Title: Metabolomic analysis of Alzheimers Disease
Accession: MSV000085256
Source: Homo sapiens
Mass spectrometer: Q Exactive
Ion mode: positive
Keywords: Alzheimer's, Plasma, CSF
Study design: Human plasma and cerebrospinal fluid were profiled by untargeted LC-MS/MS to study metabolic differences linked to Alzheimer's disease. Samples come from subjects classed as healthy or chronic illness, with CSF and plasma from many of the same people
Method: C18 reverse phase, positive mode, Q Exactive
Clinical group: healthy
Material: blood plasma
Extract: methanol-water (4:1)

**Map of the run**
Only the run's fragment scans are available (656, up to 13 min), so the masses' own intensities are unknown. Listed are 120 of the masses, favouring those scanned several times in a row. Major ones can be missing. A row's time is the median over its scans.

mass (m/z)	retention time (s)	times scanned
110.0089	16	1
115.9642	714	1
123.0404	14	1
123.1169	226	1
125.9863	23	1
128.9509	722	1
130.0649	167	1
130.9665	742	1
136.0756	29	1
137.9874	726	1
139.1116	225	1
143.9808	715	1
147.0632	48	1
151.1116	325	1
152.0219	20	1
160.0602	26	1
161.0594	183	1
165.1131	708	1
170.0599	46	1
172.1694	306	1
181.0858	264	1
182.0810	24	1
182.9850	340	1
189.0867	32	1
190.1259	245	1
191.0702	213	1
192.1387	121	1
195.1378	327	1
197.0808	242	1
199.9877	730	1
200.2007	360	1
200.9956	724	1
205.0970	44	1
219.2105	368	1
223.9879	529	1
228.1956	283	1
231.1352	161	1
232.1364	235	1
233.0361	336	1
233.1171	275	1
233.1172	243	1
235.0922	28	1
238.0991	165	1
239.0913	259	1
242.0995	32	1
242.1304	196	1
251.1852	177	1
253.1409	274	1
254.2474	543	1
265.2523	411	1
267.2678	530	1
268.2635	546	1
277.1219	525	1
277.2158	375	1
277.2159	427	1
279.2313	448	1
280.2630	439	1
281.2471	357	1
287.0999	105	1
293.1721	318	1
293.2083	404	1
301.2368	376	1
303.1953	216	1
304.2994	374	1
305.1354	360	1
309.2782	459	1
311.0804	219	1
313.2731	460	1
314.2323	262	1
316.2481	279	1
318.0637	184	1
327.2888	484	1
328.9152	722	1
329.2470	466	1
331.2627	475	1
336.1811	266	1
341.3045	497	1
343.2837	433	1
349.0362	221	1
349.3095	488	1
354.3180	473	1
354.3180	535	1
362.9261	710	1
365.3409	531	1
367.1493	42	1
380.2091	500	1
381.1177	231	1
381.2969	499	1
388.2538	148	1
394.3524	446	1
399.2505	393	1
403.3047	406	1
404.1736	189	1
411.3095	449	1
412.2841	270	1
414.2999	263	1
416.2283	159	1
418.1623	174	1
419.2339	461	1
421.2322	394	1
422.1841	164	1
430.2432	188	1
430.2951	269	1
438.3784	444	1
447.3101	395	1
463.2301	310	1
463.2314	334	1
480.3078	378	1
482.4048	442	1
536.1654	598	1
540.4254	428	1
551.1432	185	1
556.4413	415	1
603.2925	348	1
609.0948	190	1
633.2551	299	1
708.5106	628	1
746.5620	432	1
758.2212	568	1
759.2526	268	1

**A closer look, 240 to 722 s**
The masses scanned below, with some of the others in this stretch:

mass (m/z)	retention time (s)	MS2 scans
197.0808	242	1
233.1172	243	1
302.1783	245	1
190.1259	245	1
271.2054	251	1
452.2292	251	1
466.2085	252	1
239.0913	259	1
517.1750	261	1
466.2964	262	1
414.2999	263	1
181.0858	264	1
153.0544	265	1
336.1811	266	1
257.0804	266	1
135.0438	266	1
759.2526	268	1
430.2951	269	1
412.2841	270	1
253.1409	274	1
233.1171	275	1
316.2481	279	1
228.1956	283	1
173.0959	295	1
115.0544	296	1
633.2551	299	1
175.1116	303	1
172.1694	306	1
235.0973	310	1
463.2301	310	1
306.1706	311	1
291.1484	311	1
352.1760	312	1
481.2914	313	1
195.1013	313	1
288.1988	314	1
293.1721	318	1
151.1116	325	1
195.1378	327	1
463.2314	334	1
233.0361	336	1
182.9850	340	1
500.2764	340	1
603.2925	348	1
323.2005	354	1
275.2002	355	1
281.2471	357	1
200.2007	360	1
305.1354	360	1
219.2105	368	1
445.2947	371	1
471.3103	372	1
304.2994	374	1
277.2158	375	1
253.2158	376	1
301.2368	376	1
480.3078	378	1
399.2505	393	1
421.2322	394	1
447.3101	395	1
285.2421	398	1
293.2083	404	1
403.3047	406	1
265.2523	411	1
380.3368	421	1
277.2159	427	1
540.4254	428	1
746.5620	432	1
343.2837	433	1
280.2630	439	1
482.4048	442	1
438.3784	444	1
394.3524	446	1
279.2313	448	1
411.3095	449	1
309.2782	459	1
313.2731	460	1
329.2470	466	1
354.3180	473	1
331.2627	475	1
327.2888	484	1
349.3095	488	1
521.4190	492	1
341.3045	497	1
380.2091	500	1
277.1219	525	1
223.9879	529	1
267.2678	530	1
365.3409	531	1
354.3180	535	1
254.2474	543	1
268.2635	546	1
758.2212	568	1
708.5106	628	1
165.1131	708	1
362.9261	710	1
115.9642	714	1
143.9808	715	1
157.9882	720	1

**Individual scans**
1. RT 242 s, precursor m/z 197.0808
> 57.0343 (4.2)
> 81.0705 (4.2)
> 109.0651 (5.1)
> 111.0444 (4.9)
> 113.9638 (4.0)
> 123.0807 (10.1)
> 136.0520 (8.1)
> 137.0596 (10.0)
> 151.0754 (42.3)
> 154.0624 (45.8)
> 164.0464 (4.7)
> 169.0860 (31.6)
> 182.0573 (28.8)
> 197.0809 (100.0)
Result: C10H13O4+; most likely C10H12O4 as [M+H]+. No structure assigned.
Ranked candidates for C10H12O4 [M+H]+:
- 0.07 2,6-dimethoxy-3,5-dimethylcyclohexa-2,5-diene-1,4-dione, COC1=C(C)C(=O)C(C)=C(OC)C1=O
- 0.05 Aurantiogliocladin, COC1=C(OC)C(=O)C(C)=C(C)C1=O
- 0.04 4,5-dimethoxy-3,6-dimethylcyclohexa-3,5-diene-1,2-dione, COC1=C(C)C(=O)C(=O)C(C)=C1OC
- 0.84 something else

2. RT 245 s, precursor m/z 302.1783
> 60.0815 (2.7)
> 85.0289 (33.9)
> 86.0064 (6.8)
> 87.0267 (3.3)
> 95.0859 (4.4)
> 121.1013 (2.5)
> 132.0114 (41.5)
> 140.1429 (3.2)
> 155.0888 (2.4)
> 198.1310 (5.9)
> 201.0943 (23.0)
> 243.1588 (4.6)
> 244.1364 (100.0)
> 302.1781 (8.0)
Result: C15H28NO3S+; most likely C15H27NO3S as [M+H]+. No structure assigned.

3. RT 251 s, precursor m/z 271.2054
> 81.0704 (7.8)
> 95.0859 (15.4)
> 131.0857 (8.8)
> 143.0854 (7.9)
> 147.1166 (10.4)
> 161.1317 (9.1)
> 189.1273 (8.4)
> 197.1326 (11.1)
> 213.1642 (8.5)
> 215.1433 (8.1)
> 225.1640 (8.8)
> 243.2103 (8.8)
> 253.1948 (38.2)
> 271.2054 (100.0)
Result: The ion is C19H27O+. Class: Steroids and steroid derivatives.

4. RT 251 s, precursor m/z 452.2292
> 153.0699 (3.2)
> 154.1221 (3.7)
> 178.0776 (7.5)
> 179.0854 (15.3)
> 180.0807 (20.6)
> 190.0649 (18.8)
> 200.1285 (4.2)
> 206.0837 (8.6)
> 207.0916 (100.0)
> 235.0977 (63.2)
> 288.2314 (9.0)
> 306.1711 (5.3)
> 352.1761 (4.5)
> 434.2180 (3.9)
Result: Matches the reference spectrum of Valeryl-4-hydroxyvalsartan. Formula C24H29N5O4, ion [M+H]+, structure CC(O)CCC(=O)N(Cc1ccc(-c2ccccc2-c2nn[nH]n2)cc1)C(C(=O)O)C(C)C.

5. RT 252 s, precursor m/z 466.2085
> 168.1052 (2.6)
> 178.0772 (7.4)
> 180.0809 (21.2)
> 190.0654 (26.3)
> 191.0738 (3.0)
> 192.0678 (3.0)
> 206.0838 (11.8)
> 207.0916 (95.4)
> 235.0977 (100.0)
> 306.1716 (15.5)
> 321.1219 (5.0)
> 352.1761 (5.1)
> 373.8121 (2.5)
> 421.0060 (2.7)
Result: C24H28N5O5+; most likely C24H27N5O5 as [M+H]+. No structure assigned.
Ranked candidates for C24H27N5O5 [M+H]+:
- 0.22 CC(C)C(C(=O)O)N(Cc1ccc(-c2ccccc2-c2nn[nH]n2)cc1)C(=O)CCCC(=O)O (in silico)
- 0.78 something else

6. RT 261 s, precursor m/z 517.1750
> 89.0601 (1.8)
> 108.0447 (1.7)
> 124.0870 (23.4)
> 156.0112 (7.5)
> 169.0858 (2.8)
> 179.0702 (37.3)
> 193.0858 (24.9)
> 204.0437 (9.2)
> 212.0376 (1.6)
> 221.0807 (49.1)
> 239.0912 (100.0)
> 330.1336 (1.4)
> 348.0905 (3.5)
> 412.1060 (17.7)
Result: By mass alone: 124.0870 C6H10N3+. Formula candidates: C24H29N4O7S+, score 0.10. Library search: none.

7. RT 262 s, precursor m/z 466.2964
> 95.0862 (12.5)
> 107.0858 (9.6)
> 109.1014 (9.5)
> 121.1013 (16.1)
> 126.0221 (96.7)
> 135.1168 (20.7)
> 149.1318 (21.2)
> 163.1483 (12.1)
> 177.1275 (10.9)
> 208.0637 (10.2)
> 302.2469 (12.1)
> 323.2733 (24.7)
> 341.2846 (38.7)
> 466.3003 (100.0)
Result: Taurolithocholic acid, C26H45NO5S, [M+H-H2O]+, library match (level 2). SMILES CC(CCC(=O)NCCS(=O)(=O)O)C1CCC2C3CCC4CC(O)CCC4(C)C3CCC12C A positional isomer or stereoisomer could give the same spectrum. Belongs to Lipids and lipid-like molecules / Steroids and steroid derivatives.

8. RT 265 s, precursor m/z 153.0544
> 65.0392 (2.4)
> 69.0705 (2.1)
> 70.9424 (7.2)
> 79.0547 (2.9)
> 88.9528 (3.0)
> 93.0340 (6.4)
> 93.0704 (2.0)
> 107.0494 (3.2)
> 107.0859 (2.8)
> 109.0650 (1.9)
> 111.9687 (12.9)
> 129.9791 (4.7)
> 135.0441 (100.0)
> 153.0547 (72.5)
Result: The ion is C8H9O3+.

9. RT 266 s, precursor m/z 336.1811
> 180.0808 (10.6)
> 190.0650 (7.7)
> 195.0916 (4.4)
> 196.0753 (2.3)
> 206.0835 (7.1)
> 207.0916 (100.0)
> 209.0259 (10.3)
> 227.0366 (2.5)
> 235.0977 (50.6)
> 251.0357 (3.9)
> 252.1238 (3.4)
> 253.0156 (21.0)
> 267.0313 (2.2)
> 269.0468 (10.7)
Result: Likely N-[[4-[2-(2H-tetrazol-5-yl)phenyl]phenyl]methyl]pentanamide, CCCCC(=O)NCc1ccc(-c2ccccc2-c2nn[nH]n2)cc1 (C19H21N5O, [M+H]+). Class: Benzene and substituted derivatives.
Ranked candidates for C19H21N5O [M+H]+:
- 0.73 N-[[4-[2-(2H-tetrazol-5-yl)phenyl]phenyl]methyl]pentanamide, CCCCC(=O)NCc1ccc(-c2ccccc2-c2nn[nH]n2)cc1
- 0.27 something else

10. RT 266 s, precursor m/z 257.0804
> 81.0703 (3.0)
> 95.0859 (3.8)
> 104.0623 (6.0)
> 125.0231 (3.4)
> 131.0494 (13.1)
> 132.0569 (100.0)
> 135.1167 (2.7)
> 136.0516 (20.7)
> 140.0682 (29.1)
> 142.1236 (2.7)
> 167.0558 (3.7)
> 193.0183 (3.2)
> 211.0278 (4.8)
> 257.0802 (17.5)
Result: Tentative composition C15H13O4+.

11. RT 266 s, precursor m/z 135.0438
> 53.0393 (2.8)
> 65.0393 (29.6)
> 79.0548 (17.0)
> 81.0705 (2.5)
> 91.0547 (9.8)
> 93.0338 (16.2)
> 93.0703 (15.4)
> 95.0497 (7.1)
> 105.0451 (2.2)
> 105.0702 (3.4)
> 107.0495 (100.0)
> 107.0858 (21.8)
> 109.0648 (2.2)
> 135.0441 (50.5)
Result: The ion is C8H7O2+.

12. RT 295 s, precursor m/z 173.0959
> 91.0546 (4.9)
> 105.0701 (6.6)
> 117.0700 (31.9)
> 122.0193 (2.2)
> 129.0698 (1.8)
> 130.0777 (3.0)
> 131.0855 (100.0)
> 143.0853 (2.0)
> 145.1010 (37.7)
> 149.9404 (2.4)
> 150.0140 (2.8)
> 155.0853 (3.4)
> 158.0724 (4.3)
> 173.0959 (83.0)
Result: The ion is C12H13O+.

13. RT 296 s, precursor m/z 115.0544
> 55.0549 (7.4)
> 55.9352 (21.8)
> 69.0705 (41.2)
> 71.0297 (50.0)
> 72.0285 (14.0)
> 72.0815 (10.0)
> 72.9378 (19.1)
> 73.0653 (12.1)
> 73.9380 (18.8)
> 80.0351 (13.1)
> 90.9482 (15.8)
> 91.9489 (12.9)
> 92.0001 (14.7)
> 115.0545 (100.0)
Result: Formula: undetermined. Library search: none.

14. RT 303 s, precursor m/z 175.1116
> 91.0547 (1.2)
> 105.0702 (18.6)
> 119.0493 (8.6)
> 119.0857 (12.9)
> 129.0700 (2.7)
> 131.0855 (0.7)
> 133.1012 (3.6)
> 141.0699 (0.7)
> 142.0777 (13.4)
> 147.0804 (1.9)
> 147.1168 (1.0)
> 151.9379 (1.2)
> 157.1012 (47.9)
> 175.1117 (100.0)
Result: The ion is C12H15O+.
Ranked candidates for C12H14O [M+H]+:
- 0.19 Cc1ccc2c(c1)C(=O)CCC2C
- 0.81 something else

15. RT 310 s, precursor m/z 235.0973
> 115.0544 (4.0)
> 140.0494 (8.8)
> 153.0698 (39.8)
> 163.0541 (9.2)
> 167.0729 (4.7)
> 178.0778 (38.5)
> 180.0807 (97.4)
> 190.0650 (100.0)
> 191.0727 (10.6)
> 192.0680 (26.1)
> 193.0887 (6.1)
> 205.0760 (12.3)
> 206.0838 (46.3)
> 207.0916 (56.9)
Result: C14H11N4+; most likely C14H10N4 as [M+H]+. No structure assigned.

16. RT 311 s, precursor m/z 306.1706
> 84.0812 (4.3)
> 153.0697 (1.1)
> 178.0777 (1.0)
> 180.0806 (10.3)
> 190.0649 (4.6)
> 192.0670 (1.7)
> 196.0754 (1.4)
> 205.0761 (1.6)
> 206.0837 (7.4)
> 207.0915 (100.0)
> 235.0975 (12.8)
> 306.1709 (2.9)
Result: C18H20N5+; most likely C18H19N5 as [M+H]+. No structure assigned. Class: Benzene and substituted derivatives.
Ranked candidates for C18H19N5 [M+H]+:
- 0.06 C=CCN(C)Cc1ccc(-c2ccccc2-c2nn[nH]n2)cc1 (in silico)
- 0.05 CC(C)C=NCc1ccc(-c2ccccc2-c2nn[nH]n2)cc1
- 0.89 something else

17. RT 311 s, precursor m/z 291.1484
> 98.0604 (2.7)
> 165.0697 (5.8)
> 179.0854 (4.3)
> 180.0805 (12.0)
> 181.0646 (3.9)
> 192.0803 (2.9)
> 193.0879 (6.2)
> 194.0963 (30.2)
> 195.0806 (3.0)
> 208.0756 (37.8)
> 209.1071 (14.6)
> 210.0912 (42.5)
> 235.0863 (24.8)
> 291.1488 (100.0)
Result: Neutral losses: C4H8 to 235.0863. By mass alone: 98.0604 C5H8NO+. Formula candidates: C19H19N2O+, score 0.74; C11H23N4O3S+, score 0.14. The first would be C19H18N2O as [M+H]+. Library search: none.

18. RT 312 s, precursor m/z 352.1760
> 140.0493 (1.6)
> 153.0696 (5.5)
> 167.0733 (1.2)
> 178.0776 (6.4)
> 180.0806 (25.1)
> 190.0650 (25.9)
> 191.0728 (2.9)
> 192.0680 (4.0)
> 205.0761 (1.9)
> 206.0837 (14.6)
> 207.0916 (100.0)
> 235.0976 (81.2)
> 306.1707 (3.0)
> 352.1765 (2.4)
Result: Likely CC(C)C(NCc1ccc(-c2ccccc2-c2nn[nH]n2)cc1)C(=O)O (C19H21N5O2, [M+H]+). Class: Carboxylic acids and derivatives.
Ranked candidates for C19H21N5O2 [M+H]+:
- 0.74 CC(C)C(NCc1ccc(-c2ccccc2-c2nn[nH]n2)cc1)C(=O)O
- 0.26 something else

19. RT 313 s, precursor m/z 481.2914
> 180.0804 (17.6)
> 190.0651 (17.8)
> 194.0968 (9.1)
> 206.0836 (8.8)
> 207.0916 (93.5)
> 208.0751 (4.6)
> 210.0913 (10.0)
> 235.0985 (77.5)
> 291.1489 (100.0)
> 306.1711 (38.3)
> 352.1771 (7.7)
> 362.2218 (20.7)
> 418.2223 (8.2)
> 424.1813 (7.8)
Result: C26H37N6O3+; most likely C26H33N5O3 as [M+NH4]+. No structure assigned. Class: Carboxylic acids and derivatives.
Ranked candidates for C26H33N5O3 [M+NH4]+:
- 0.48 CCCCC(=O)N(Cc1ccc(-c2ccccc2-c2nn[nH]n2)cc1)C(C(=O)OCC)C(C)C
- 0.03 CCCCC(=O)N(Cc1ccc(-c2ccccc2-c2nn[nH]n2)cc1)C(CCC)C(=O)OCC
- 0.49 something else

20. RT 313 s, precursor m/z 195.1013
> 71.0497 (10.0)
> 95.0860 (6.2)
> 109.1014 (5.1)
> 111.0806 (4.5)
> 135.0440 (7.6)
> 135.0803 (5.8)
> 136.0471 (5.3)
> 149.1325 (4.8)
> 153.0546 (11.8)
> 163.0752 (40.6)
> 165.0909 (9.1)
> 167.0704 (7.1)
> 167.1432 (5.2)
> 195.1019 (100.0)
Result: The ion is C11H15O3+.

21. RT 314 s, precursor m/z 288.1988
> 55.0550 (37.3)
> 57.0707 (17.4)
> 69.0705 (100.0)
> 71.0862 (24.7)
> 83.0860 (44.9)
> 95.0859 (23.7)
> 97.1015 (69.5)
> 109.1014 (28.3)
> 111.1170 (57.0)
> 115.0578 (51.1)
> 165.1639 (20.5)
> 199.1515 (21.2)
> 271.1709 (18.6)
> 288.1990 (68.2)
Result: C15H30NO2S+; most likely C15H29NO2S as [M+H]+. No structure assigned. Class: Carboxylic acids and derivatives.
Ranked candidates for C15H29NO2S [M+H]+:
- 0.21 2-undecyl-1,3-thiazolidine-4-carboxylic Acid, CCCCCCCCCCCC1NC(C(=O)O)CS1
- 0.15 CCCCCCCCCC=CCNC(CS)C(=O)O (in silico)
- 0.64 something else

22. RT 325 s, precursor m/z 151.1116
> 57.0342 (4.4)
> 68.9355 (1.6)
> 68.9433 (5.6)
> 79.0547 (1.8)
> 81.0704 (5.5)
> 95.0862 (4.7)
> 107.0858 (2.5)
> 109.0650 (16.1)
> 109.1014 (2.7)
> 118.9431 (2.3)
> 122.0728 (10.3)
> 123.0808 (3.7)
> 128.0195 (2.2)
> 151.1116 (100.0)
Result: The ion is C10H15O+.

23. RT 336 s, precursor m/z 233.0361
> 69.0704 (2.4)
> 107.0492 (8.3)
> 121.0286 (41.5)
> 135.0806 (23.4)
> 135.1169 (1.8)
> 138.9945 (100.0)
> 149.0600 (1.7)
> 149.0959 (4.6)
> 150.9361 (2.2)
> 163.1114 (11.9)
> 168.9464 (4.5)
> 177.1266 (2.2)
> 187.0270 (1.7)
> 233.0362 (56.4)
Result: C13H10ClO2+; most likely C13H9ClO2 as [M+H]+. No structure assigned. Class: Benzene and substituted derivatives.
Ranked candidates for C13H9ClO2 [M+H]+:
- 0.11 4-Chloro-4'-hydroxybenzophenone, O=C(c1ccc(O)cc1)c1ccc(Cl)cc1
- 0.89 something else

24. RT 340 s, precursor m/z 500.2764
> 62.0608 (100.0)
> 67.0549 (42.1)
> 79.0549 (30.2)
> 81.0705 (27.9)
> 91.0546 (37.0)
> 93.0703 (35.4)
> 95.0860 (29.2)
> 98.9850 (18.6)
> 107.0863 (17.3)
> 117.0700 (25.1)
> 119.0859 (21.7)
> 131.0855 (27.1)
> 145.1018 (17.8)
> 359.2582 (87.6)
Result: [M+H]+ of LPE 20:5, C25H42NO7P (rule-based lipid annotation).

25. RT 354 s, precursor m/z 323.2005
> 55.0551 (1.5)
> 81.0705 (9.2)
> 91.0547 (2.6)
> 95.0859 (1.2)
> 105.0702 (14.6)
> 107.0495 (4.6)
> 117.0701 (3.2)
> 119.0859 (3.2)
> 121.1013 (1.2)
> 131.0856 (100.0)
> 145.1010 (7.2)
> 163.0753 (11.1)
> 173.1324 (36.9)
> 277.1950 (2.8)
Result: C22H27O2+; most likely C22H26O2 as [M+H]+. No structure assigned.

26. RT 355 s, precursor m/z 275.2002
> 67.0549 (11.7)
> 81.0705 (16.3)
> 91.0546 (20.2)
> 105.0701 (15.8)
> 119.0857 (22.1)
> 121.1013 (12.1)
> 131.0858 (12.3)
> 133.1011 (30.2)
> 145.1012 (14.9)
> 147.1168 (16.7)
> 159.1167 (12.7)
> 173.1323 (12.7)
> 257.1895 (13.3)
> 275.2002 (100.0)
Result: The ion is C18H27O2+. Class: Fatty Acyls.

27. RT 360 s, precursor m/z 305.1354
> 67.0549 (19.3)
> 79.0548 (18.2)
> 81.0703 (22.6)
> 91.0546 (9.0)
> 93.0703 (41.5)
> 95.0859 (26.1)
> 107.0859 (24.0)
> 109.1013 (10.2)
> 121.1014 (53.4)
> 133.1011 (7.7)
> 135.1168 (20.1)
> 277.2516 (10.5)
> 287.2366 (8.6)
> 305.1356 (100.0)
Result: C15H22NaO5+; most likely C15H22O5 as [M+Na]+. No structure assigned.
Ranked candidates for C15H22O5 [M+Na]+:
- 0.09 artemisinin, CC1CCC2C(C)C(=O)OC3OC4(C)CCC1C32OO4
- 0.05 3,4-dimethyl-5-carboxyethyl-2-furanhexanoic acid, Cc1c(CCCCCC(=O)O)oc(CCC(=O)O)c1C
- 0.04 CC1CCC2C(C)C(=O)OC3OC4(C)OC32C1CC4O
- 0.82 something else

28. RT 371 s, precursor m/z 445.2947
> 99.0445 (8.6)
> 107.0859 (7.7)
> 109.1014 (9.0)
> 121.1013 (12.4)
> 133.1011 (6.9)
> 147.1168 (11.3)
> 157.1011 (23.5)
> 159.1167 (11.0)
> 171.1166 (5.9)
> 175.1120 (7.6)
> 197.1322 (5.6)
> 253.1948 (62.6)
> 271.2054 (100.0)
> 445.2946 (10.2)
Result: The ion is C27H41O5+. Class: Steroids and steroid derivatives.

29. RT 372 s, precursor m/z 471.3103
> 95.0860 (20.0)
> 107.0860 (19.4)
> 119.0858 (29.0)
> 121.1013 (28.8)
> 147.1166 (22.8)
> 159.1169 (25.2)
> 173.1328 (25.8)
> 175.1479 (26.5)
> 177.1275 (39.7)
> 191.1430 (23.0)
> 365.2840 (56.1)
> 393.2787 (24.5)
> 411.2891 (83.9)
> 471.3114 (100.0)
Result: The ion is C29H43O5+.

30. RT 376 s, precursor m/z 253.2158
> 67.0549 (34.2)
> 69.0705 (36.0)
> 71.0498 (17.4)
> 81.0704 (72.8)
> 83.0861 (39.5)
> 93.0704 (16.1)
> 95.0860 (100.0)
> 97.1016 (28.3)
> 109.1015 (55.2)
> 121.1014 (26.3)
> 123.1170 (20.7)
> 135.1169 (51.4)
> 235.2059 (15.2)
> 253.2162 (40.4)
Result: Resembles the [M+H-H2O]+ spectrum of FA 18:1;O2 (m/z 297.2424); the precursor differs by -C2H4O. (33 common, 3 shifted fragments) That gives C16H29O2+. The formula is firmer than the structure.

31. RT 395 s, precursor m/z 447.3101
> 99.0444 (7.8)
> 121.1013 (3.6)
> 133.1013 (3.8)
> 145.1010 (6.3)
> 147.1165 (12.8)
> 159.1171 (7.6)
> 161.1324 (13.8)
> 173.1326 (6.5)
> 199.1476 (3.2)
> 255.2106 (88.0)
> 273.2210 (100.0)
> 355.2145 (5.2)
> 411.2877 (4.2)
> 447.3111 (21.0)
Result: The ion is C27H43O5+. Class: Steroids and steroid derivatives.

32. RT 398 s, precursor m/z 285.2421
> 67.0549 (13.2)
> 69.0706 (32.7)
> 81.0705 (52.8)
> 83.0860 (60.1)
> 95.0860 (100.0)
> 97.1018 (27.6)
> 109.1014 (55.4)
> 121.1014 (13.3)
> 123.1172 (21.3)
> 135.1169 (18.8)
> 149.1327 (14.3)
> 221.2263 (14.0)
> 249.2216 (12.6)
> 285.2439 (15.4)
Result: The ion is C17H33O3+.

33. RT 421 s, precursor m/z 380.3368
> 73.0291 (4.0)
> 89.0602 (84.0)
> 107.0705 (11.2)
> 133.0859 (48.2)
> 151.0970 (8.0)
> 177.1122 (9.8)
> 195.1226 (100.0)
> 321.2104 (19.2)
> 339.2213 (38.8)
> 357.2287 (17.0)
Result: [M+NH4]+ of C20H42O5; a weak lead is 3,6,9,12-Tetraoxatetracosan-1-ol, CCCCCCCCCCCCOCCOCCOCCOCCO or something close to it. Class: Organooxygen compounds.

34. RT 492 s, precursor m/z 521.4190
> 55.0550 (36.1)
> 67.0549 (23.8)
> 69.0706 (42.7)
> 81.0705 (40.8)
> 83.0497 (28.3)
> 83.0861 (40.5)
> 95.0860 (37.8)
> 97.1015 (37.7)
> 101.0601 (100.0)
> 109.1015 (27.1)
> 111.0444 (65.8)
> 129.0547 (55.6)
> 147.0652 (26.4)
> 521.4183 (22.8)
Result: Tentative composition C32H57O5+. This scan alone may not settle the call.

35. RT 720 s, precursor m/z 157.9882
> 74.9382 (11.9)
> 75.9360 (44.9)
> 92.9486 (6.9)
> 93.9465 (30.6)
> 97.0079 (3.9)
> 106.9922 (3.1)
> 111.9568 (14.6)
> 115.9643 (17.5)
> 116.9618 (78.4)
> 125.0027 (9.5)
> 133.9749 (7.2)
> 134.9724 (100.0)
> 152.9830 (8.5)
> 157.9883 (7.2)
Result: Likely inorganic or metal-containing ion.

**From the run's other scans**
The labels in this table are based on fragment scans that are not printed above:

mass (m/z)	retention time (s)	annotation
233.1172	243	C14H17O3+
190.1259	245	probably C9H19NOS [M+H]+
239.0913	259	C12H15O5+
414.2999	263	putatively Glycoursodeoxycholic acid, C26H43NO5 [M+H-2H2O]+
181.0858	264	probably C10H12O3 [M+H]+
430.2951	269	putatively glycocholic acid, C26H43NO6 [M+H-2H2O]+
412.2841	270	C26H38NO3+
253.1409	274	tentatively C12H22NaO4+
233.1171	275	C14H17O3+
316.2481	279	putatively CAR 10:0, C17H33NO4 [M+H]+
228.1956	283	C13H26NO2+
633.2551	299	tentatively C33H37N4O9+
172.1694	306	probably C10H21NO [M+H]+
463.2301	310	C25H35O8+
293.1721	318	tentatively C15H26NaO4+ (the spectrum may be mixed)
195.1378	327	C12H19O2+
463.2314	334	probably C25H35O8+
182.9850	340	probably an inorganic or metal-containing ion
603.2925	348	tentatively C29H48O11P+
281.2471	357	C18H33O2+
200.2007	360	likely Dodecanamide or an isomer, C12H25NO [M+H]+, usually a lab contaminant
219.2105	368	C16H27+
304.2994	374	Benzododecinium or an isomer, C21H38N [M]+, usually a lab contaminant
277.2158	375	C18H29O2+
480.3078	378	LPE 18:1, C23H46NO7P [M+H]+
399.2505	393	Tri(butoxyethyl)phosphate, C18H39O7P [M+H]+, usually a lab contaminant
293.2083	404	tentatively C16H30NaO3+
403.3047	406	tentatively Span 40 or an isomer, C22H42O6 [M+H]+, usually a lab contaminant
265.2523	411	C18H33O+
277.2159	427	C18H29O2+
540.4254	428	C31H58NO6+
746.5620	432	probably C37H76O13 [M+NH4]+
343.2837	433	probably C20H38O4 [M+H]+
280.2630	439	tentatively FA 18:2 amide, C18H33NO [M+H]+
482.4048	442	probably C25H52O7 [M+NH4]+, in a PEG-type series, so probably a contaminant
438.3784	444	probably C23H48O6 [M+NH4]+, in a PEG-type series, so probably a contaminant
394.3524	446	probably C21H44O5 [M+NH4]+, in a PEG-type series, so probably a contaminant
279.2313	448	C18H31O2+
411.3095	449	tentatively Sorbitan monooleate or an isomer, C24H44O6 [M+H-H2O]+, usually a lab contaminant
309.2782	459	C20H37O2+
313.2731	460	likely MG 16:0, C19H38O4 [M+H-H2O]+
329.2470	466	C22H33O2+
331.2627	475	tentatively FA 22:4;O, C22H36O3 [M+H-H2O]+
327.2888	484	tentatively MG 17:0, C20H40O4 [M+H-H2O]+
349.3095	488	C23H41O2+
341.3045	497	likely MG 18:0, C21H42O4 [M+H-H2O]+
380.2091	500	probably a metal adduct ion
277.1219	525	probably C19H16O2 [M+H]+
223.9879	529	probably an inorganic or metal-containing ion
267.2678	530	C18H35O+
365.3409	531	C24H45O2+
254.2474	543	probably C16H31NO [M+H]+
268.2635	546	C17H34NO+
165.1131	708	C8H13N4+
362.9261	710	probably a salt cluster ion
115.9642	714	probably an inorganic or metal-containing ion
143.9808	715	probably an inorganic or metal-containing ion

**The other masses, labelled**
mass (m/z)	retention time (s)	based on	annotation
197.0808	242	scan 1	probably C10H12O4 [M+H]+
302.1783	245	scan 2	probably C15H27NO3S [M+H]+
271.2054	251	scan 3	C19H27O+
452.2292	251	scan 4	putatively Valeryl-4-hydroxyvalsartan, C24H29N5O4 [M+H]+
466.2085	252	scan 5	probably C24H27N5O5 [M+H]+
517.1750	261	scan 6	unknown
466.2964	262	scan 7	putatively Taurolithocholic acid, C26H45NO5S [M+H-H2O]+
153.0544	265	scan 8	C8H9O3+
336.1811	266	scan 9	likely N-[[4-[2-(2H-tetrazol-5-yl)phenyl]phenyl]methyl]pentanamide, C19H21N5O [M+H]+
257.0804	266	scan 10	tentatively C15H13O4+
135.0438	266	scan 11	C8H7O2+
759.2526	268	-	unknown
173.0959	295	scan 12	C12H13O+
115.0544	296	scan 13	unknown
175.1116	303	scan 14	C12H15O+
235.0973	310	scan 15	probably C14H10N4 [M+H]+
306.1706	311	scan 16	probably C18H19N5 [M+H]+
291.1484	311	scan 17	unknown
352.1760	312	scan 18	likely CC(C)C(NCc1ccc(-c2ccccc2-c2nn[nH]n2)cc1)C(=O)O, C19H21N5O2 [M+H]+
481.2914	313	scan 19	probably C26H33N5O3 [M+NH4]+
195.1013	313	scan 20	C11H15O3+
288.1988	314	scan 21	probably C15H29NO2S [M+H]+
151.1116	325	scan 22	C10H15O+
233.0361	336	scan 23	probably C13H9ClO2 [M+H]+
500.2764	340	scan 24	LPE 20:5, C25H42NO7P [M+H]+
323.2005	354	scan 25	probably C22H26O2 [M+H]+
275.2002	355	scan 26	C18H27O2+
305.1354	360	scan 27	probably C15H22O5 [M+Na]+
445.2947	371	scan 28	C27H41O5+
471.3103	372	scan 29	C29H43O5+
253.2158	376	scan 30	C16H29O2+
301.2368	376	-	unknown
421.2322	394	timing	probably [M+Na]+ of the molecule that gives 399.2505 (Tri(butoxyethyl)phosphate), usually a lab contaminant
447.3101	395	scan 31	C27H43O5+
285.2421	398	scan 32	C17H33O3+
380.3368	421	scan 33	tentatively 3,6,9,12-Tetraoxatetracosan-1-ol or an isomer, C20H42O5 [M+NH4]+, usually a lab contaminant
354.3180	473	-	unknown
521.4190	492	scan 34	tentatively C32H57O5+
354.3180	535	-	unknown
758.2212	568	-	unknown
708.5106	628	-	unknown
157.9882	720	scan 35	probably an inorganic or metal-containing ion

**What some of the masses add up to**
- At 393 s, 2 masses probably come from one molecule, Tri(butoxyethyl)phosphate (C18H39O7P), usually a lab contaminant: 399.2505 [M+H]+ and 421.2322 [M+Na]+.